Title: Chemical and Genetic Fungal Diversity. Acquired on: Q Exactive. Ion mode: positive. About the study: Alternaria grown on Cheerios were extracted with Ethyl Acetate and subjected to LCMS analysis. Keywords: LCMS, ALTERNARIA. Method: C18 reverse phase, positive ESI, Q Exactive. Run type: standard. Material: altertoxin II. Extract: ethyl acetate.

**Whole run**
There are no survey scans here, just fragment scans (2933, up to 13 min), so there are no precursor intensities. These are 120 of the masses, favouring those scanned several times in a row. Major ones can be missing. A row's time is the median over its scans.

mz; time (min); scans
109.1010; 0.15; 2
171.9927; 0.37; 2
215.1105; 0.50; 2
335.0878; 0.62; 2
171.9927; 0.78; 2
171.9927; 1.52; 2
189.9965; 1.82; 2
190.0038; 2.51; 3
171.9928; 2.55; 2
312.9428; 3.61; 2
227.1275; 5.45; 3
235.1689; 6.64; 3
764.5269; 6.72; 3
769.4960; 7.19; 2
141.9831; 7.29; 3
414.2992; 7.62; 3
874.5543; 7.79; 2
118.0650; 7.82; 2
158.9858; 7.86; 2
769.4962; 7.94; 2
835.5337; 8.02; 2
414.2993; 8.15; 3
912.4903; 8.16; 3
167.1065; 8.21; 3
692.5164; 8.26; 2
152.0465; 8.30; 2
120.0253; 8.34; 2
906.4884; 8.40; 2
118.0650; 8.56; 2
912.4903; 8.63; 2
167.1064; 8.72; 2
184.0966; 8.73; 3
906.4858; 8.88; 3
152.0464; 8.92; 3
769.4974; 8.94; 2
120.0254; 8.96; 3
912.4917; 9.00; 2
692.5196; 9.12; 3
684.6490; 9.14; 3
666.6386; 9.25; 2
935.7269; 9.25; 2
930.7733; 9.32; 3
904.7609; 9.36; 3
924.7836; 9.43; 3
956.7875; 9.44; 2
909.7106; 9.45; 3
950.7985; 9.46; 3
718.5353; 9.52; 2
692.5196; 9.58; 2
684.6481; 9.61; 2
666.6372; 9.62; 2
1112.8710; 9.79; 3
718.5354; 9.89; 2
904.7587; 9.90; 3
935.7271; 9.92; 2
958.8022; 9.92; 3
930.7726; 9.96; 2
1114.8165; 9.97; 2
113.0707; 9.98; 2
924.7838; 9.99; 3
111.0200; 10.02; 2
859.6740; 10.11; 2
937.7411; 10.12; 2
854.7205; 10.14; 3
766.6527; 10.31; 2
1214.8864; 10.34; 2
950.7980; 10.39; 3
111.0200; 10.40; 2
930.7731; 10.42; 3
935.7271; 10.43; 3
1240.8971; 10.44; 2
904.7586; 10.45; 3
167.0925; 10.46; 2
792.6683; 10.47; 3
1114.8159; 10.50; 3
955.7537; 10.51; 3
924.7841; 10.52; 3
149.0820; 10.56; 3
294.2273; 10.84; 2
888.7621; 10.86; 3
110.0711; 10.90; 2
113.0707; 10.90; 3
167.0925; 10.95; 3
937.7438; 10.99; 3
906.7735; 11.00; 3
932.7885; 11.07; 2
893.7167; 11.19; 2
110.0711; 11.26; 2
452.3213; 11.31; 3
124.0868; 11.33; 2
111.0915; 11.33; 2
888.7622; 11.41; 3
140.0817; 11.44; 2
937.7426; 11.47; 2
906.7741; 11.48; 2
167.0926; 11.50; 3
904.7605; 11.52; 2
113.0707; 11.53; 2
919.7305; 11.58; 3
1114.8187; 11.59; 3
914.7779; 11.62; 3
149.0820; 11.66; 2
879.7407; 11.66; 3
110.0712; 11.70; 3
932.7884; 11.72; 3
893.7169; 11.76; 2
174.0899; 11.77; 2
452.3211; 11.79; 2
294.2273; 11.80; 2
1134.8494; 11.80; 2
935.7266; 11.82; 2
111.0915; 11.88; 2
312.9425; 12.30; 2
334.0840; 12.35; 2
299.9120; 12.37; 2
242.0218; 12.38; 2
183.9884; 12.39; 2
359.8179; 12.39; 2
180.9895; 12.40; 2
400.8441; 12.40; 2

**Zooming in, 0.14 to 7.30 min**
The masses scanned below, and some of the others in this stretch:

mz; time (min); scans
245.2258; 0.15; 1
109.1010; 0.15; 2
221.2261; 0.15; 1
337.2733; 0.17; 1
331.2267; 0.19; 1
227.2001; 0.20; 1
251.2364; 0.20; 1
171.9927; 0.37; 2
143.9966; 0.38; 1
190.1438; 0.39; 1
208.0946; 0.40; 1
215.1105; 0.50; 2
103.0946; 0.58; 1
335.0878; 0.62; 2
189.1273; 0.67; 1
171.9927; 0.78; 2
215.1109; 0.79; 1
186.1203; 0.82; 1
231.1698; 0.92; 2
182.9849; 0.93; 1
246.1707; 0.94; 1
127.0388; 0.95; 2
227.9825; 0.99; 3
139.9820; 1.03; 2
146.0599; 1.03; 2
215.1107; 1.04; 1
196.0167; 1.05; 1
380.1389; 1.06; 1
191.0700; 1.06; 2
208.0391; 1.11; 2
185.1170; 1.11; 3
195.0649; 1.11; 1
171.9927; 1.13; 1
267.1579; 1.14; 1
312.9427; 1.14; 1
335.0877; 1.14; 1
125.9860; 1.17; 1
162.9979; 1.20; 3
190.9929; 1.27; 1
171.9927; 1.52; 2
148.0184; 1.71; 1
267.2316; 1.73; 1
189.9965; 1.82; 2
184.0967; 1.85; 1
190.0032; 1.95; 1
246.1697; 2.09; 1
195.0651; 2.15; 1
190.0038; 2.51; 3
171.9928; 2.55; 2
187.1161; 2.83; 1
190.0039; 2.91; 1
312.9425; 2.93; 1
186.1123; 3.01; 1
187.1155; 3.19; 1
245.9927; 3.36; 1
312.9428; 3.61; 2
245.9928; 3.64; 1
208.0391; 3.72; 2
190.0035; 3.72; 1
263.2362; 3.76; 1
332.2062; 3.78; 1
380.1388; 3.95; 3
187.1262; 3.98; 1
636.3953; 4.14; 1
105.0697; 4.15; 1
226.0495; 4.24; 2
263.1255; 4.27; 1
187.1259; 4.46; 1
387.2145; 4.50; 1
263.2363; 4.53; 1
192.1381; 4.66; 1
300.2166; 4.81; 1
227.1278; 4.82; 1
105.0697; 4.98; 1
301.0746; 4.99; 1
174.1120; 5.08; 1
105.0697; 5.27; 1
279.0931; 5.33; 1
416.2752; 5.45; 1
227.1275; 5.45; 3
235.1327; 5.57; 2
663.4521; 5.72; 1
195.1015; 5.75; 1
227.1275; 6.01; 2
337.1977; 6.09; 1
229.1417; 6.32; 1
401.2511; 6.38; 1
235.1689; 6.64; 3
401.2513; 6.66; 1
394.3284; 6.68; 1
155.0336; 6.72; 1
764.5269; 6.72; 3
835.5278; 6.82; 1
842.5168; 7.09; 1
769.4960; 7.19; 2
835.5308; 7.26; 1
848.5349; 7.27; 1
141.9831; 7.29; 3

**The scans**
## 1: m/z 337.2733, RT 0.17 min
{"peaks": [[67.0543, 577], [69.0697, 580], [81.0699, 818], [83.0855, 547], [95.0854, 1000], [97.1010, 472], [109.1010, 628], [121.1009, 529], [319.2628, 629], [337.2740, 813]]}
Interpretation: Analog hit: FA 18:2;O | [M+H-H2O]+ | delta +58.0419 | +C3H6O. Ion formula C21H37O3+. Treat the relationship as a lead only.
Annotated peaks:
m/z 337.2740 C21H37O3+ (precursor)
m/z 319.2628 C21H35O2+
m/z 121.1009 C9H13+
m/z 109.1010 C8H13+
m/z 97.1010 C7H13+
m/z 95.0854 C7H11+
m/z 83.0855 C6H11+
m/z 81.0699 C6H9+
m/z 69.0697 C5H9+
m/z 67.0543 C5H7+

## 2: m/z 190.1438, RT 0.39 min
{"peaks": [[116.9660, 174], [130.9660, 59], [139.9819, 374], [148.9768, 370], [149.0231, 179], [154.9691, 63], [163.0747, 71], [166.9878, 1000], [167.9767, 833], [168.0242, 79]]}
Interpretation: Ion formula probably C9H20NO3+. This spectrum alone may not be enough to confirm it. Some main peaks are unassigned, so the spectrum may be mixed.

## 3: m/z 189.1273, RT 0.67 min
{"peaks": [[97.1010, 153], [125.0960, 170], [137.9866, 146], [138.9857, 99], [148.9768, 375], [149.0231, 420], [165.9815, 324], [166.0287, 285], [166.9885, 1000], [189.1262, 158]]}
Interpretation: Ion formula probably C13H17O+. This ion alone may not settle the call. Some main peaks are unassigned, so the spectrum may be mixed.

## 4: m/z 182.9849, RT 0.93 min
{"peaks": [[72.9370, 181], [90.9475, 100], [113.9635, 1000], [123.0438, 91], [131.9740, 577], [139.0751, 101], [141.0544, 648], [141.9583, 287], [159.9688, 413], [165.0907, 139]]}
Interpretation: Reads as iron adduct ion (FeC5H7N2O2+). Estimated probability 0.80.

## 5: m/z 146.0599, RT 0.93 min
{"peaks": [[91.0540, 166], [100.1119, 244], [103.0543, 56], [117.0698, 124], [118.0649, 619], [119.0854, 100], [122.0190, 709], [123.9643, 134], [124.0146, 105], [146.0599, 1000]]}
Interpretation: Ion formula probably C9H8NO+.

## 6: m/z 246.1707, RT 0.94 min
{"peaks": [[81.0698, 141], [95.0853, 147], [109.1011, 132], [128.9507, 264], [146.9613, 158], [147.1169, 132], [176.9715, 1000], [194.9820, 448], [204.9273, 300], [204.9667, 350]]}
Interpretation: By mass alone: 109.1011 C8H13+, 95.0853 C7H11+, 81.0698 C6H9+.

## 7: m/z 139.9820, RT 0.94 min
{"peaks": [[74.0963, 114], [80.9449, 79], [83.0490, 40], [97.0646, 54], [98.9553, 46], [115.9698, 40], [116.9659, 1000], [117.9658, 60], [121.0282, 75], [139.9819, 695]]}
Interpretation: Unknown.

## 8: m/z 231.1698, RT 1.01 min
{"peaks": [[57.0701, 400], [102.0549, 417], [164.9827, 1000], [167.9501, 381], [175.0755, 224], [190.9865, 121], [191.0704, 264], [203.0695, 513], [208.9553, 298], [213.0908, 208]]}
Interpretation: Composition C11H23N2O3+; not identified further. A better scan would help confirm this.

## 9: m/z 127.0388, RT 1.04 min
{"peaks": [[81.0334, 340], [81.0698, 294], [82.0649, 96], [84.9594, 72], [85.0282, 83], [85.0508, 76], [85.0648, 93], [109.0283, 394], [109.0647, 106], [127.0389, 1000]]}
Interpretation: Losses from the precursor: H2O to 109.0283, C2H2O to 85.0282, CH2O2 to 81.0334. By mass alone: 109.0283 C6H5O2+, 85.0282 C4H5O2+, 81.0334 C5H5O+.

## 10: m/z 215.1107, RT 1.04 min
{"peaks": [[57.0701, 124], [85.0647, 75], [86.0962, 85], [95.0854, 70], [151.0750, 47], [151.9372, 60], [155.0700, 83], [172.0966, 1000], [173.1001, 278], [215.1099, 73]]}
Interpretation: Composition C10H16NO4+; not identified further. The selected precursor is its M+1 isotope peak. Estimated probability 0.95.

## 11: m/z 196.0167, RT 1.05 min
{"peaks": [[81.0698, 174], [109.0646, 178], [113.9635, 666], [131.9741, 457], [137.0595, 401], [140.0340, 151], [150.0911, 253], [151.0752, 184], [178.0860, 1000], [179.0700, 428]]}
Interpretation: No annotation.

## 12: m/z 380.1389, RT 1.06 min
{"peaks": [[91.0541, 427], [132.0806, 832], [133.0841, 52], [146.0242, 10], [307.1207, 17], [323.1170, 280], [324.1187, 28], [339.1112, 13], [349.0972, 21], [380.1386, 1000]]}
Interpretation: [M+H]+ of C24H17N3O2, probably Benzomalvin B, CN1C(=O)c2ccccc2-n2c(nc3ccccc3c2=O)C1=Cc1ccccc1. Estimated probability 0.72.
Annotated peaks:
m/z 380.1386 C24H18N3O2+ (precursor)
m/z 323.1170 C22H15N2O+
m/z 132.0806 C9H10N+
m/z 91.0541 C7H7+ benzyl/tropylium
Structure candidates for C24H17N3O2 [M+H]+, most likely first:
Benzomalvin B, CN1C(=O)c2ccccc2-n2c(nc3ccccc3c2=O)C1=Cc1ccccc1 (0.72)
none of these (0.28)

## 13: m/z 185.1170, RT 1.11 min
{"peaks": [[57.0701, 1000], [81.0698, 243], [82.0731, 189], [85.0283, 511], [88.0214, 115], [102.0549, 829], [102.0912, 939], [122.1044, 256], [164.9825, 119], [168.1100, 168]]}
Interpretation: C10H17O3+; most likely C10H16O3 as [M+H]+. No structure assigned. Some main peaks are unassigned, so the spectrum may be mixed.

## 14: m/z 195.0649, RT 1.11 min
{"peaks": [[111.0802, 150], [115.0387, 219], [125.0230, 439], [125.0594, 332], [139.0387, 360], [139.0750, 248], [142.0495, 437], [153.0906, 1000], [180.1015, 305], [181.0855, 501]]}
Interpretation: C10H11O4+; most likely C10H10O4 as [M+H]+. No structure assigned. Some main peaks are unassigned, so the spectrum may be mixed.

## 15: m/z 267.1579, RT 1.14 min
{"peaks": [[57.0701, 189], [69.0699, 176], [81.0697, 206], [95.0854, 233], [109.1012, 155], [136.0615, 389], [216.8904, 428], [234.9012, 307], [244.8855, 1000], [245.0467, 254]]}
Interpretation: Ion formula probably C15H23O4+. This spectrum alone may not be enough to confirm it. Some main peaks are unassigned, so the spectrum may be mixed.

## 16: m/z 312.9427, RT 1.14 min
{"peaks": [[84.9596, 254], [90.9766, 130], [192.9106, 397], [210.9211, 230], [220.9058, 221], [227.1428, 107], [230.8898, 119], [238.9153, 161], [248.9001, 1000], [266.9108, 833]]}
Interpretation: Reads as inorganic or metal-containing ion. Estimated probability 0.80.

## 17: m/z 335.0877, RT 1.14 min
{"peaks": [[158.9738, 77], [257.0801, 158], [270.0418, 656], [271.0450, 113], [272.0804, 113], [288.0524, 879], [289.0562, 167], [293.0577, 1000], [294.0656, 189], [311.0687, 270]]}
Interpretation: Reads as calcium adduct ion (CaC11H21NO8+). Estimated probability 0.54.

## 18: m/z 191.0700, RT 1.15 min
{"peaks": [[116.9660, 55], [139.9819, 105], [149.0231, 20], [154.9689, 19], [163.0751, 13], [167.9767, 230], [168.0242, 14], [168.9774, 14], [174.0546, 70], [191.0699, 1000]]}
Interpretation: Ion formula probably C11H11O3+. A better scan would help confirm this.

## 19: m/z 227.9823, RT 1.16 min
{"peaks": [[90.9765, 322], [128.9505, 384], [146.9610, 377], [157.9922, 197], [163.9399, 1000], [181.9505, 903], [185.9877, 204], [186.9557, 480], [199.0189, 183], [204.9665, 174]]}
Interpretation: Reads as inorganic or metal-containing ion. Estimated probability 0.80.

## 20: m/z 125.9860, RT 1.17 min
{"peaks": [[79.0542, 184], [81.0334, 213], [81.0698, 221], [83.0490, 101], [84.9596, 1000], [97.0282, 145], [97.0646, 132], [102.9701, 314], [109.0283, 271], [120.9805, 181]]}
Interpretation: Unassigned.

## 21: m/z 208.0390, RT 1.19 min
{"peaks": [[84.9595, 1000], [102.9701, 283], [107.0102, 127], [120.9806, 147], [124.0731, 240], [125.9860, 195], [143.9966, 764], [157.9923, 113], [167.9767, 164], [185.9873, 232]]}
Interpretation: Reads as calcium adduct ion (CaC7H10N3O2+). Estimated probability 0.63.

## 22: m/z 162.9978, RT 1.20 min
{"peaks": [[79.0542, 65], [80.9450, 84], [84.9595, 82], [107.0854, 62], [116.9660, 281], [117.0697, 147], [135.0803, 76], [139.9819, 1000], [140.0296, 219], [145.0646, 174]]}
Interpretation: Reads as inorganic or metal-containing ion. A better scan would help confirm this. Estimated probability 0.78.

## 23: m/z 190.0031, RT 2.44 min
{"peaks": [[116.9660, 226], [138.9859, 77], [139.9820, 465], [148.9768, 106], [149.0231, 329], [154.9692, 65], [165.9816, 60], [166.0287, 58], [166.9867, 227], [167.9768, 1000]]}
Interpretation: Reads as inorganic or metal-containing ion. A better scan would help confirm this. Estimated probability 0.75.

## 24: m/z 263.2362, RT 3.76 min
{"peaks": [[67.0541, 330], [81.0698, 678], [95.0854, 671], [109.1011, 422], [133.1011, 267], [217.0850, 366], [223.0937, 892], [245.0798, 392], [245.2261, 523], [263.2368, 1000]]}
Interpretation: Composition C18H31O+; not identified further. Estimated probability 1.00.
Annotated peaks:
m/z 263.2368 C18H31O+ (precursor)
m/z 245.2261 C18H29+
m/z 133.1011 C10H13+
m/z 109.1011 C8H13+
m/z 95.0854 C7H11+
m/z 81.0698 C6H9+
m/z 67.0541 C5H7+

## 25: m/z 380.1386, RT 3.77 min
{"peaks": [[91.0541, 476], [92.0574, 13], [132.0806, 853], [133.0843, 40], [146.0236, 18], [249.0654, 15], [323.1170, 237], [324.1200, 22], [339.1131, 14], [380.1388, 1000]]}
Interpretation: [M+H]+ of C24H17N3O2, probably Benzomalvin B, CN1C(=O)c2ccccc2-n2c(nc3ccccc3c2=O)C1=Cc1ccccc1. Estimated probability 0.73.
Annotated peaks:
m/z 380.1388 C24H18N3O2+ (precursor)
m/z 323.1170 C22H15N2O+
m/z 132.0806 C9H10N+
m/z 91.0541 C7H7+ benzyl/tropylium
Structure candidates for C24H17N3O2 [M+H]+, most likely first:
Benzomalvin B, CN1C(=O)c2ccccc2-n2c(nc3ccccc3c2=O)C1=Cc1ccccc1 (0.73)
none of these (0.27)

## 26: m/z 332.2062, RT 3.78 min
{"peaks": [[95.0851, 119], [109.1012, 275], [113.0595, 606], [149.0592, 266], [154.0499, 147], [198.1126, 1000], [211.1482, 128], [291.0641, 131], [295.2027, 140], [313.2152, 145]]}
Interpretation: Ion formula probably C16H30NO6+. A better scan would help confirm this. Estimated probability 0.83.
Annotated peaks:
m/z 198.1126 C10H16NO3+
m/z 154.0499 C7H8NO3+
m/z 149.0592 C9H9O2+
m/z 113.0595 C6H9O2+
m/z 109.1012 C8H13+
m/z 95.0851 C7H11+

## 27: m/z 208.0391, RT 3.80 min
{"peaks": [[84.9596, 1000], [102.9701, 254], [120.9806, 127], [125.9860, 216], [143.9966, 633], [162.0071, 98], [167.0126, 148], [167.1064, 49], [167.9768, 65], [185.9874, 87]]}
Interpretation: Reads as calcium adduct ion (CaC7H10N3O2+). Estimated probability 0.63.

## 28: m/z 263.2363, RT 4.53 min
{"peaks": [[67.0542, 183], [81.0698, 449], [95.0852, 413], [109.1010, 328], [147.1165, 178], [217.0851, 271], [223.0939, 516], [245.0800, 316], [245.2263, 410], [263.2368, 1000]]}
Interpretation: Composition C18H31O+; not identified further. Estimated probability 1.00.
Annotated peaks:
m/z 263.2368 C18H31O+ (precursor)
m/z 245.2263 C18H29+
m/z 147.1165 C11H15+
m/z 109.1010 C8H13+
m/z 95.0852 C7H11+
m/z 81.0698 C6H9+
m/z 67.0542 C5H7+

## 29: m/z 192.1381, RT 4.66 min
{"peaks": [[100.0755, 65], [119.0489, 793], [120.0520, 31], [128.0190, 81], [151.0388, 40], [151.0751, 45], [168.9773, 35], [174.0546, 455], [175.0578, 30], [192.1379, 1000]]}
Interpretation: Composition C12H18NO+; not identified further. Estimated probability 1.00.
Annotated peaks:
m/z 192.1379 C12H18NO+ (precursor)
m/z 119.0489 C8H7O+
m/z 100.0755 C5H10NO+

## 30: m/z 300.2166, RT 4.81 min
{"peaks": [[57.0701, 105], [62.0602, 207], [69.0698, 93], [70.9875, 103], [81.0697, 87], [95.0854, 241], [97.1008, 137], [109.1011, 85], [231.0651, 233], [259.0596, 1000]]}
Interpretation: Composition C16H30NO4+; not identified further. A better scan would help confirm this. Some main peaks are unassigned, so the spectrum may be mixed.

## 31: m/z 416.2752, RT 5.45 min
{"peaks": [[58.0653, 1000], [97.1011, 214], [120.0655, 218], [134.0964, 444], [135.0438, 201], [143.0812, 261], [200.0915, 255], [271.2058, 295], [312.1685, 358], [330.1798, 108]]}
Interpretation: By mass alone: 143.0812 C6H11N2O2+, 134.0964 C9H12N+, 120.0655 C4H10NO3+, 97.1011 C7H13+, 58.0653 C3H8N+. Candidate ion formulas, none certain: C20H38N3O6+, score 0.12.

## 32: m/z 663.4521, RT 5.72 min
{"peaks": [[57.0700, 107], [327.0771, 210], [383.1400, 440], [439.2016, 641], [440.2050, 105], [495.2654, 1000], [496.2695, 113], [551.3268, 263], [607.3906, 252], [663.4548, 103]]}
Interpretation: Likely Tris(2,4-di-tert-butylphenyl)phosphate, CC(C)(C)c1ccc(OP(=O)(Oc2ccc(C(C)(C)C)cc2C(C)(C)C)Oc2ccc(C(C)(C)C)cc2C(C)(C)C)c(C(C)(C)C)c1 or a close isomer (C42H63O4P, [M+H]+). Estimated probability 0.73.
Annotated peaks:
m/z 663.4548 C42H64O4P+ (precursor)
m/z 607.3906 C38H56O4P+
m/z 551.3268 C34H48O4P+
m/z 495.2654 C30H40O4P+
m/z 439.2016 C26H32O4P+
m/z 383.1400 C22H24O4P+
m/z 327.0771 C18H16O4P+
m/z 57.0700 C4H9+
Structure candidates for C42H63O4P [M+H]+, most likely first:
Tris(2,4-di-tert-butylphenyl)phosphate, CC(C)(C)c1ccc(OP(=O)(Oc2ccc(C(C)(C)C)cc2C(C)(C)C)Oc2ccc(C(C)(C)C)cc2C(C)(C)C)c(C(C)(C)C)c1 (0.41)
none of these (0.59)

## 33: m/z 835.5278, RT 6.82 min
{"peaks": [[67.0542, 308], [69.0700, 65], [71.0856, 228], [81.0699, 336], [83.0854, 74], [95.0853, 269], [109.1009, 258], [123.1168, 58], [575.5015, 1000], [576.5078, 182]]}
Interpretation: [M+H]+ of PI 34:2, C43H79O13P. Estimated probability 0.94.
Annotated peaks:
m/z 575.5015 C37H67O4+
m/z 123.1168 C9H15+
m/z 109.1009 C8H13+
m/z 95.0853 C7H11+
m/z 83.0854 C6H11+
m/z 81.0699 C6H9+
m/z 71.0856 C5H11+
m/z 69.0700 C5H9+
m/z 67.0542 C5H7+

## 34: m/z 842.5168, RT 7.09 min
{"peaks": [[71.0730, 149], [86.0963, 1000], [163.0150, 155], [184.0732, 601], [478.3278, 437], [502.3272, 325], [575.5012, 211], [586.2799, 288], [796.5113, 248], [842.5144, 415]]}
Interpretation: Losses from the precursor: CH2O2 to 796.5113. By mass alone: 86.0963 C5H12N+.

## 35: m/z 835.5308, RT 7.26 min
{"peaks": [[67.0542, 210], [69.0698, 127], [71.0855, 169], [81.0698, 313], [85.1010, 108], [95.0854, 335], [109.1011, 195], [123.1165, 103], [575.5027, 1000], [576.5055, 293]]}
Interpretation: C43H80O13P+; most likely C43H79O13P as [M+H]+. No structure assigned. Estimated probability 0.95.
Annotated peaks:
m/z 575.5027 C37H67O4+
m/z 123.1165 C9H15+
m/z 109.1011 C8H13+
m/z 95.0854 C7H11+
m/z 85.1010 C6H13+
m/z 81.0698 C6H9+
m/z 71.0855 C5H11+
m/z 69.0698 C5H9+
m/z 67.0542 C5H7+

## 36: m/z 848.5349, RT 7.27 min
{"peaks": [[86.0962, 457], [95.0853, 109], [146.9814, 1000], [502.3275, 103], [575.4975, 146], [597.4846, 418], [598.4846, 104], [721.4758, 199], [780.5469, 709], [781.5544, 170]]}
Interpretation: By mass alone: 95.0853 C7H11+, 86.0962 C5H12N+.

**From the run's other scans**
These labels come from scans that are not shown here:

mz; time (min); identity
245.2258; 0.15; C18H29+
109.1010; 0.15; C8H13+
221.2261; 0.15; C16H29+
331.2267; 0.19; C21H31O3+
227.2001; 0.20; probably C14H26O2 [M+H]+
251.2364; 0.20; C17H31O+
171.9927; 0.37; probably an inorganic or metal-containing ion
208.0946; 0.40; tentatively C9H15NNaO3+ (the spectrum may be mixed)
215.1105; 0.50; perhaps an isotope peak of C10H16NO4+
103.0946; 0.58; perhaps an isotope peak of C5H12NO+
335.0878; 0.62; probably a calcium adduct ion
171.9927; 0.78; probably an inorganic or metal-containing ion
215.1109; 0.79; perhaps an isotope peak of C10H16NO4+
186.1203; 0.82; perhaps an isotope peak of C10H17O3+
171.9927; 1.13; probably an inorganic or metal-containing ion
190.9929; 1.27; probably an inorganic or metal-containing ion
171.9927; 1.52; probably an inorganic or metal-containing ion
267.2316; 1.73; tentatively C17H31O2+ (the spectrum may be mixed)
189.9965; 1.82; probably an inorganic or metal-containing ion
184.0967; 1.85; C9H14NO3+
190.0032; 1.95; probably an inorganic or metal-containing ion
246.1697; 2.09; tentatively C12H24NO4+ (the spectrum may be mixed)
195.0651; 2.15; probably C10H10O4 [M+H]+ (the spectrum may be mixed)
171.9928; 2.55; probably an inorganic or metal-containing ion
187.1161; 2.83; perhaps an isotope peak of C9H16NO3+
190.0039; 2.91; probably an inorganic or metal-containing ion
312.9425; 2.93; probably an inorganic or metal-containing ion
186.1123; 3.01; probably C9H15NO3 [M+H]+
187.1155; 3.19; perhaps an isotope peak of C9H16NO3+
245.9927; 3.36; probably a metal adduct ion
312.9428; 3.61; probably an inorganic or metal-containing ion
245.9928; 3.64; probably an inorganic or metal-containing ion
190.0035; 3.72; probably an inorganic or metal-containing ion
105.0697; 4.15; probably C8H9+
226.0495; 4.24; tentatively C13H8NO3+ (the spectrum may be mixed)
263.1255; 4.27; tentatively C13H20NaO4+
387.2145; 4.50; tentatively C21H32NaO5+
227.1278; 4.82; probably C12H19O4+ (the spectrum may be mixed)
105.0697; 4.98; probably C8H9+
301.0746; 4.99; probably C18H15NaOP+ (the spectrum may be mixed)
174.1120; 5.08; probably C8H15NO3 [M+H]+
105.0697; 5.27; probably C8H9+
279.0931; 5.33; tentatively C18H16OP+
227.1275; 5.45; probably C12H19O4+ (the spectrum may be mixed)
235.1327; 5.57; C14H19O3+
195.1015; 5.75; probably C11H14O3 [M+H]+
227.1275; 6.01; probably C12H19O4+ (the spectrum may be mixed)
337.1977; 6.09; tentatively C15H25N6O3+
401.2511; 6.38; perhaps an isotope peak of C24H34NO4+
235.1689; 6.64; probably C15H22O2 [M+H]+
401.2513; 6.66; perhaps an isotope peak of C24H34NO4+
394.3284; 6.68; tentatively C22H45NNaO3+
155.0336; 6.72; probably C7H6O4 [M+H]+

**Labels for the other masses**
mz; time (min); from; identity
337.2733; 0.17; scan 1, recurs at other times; C21H37O3+ (perhaps background, or a peak's tail)
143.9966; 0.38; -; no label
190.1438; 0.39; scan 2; tentatively C9H20NO3+ (the spectrum may be mixed)
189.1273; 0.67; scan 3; tentatively C13H17O+ (the spectrum may be mixed)
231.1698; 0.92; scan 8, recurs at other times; probably C11H23N2O3+ (perhaps background, or a peak's tail)
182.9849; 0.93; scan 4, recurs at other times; probably an iron adduct ion (perhaps background, or a peak's tail)
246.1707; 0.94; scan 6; no label
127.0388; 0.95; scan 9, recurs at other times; no label (perhaps background, or a peak's tail)
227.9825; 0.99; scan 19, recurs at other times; probably an inorganic or metal-containing ion (perhaps background, or a peak's tail)
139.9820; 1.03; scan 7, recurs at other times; no label (perhaps background, or a peak's tail)
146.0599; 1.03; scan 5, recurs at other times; tentatively C9H8NO+ (perhaps background, or a peak's tail)
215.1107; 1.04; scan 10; perhaps an isotope peak of C10H16NO4+
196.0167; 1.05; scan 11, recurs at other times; no label (perhaps background, or a peak's tail)
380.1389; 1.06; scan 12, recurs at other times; likely Benzomalvin B, C24H17N3O2 [M+H]+ (perhaps background, or a peak's tail)
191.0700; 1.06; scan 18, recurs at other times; tentatively C11H11O3+ (perhaps background, or a peak's tail)
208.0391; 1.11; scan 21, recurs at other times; probably a calcium adduct ion (perhaps background, or a peak's tail)
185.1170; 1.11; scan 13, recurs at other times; probably C10H16O3 [M+H]+ (the spectrum may be mixed) (perhaps background, or a peak's tail)
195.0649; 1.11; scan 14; probably C10H10O4 [M+H]+ (the spectrum may be mixed)
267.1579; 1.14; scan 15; tentatively C15H23O4+ (the spectrum may be mixed)
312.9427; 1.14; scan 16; probably an inorganic or metal-containing ion
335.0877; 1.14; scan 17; probably a calcium adduct ion
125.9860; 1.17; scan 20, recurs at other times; no label (perhaps background, or a peak's tail)
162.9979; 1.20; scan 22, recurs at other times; probably an inorganic or metal-containing ion (perhaps background, or a peak's tail)
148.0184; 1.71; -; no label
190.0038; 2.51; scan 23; probably an inorganic or metal-containing ion
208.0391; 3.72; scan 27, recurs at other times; probably a calcium adduct ion (perhaps background, or a peak's tail)
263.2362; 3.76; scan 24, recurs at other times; C18H31O+ (perhaps background, or a peak's tail)
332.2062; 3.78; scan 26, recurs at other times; tentatively C16H30NO6+ (perhaps background, or a peak's tail)
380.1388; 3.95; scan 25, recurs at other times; likely Benzomalvin B, C24H17N3O2 [M+H]+ (perhaps background, or a peak's tail)
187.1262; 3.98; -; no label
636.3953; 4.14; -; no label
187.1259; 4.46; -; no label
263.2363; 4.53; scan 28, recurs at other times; C18H31O+ (perhaps background, or a peak's tail)
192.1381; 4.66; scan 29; C12H18NO+
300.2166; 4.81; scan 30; probably C16H30NO4+ (the spectrum may be mixed)
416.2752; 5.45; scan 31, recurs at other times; no label (perhaps background, or a peak's tail)
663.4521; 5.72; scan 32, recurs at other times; likely Tris(2,4-di-tert-butylphenyl)phosphate or an isomer, C42H63O4P [M+H]+, usually a lab contaminant (perhaps background, or a peak's tail)
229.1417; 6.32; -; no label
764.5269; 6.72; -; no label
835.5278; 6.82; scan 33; PI 34:2, C43H79O13P [M+H]+
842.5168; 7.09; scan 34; no label
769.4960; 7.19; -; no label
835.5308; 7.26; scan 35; probably C43H79O13P [M+H]+
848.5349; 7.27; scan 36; no label
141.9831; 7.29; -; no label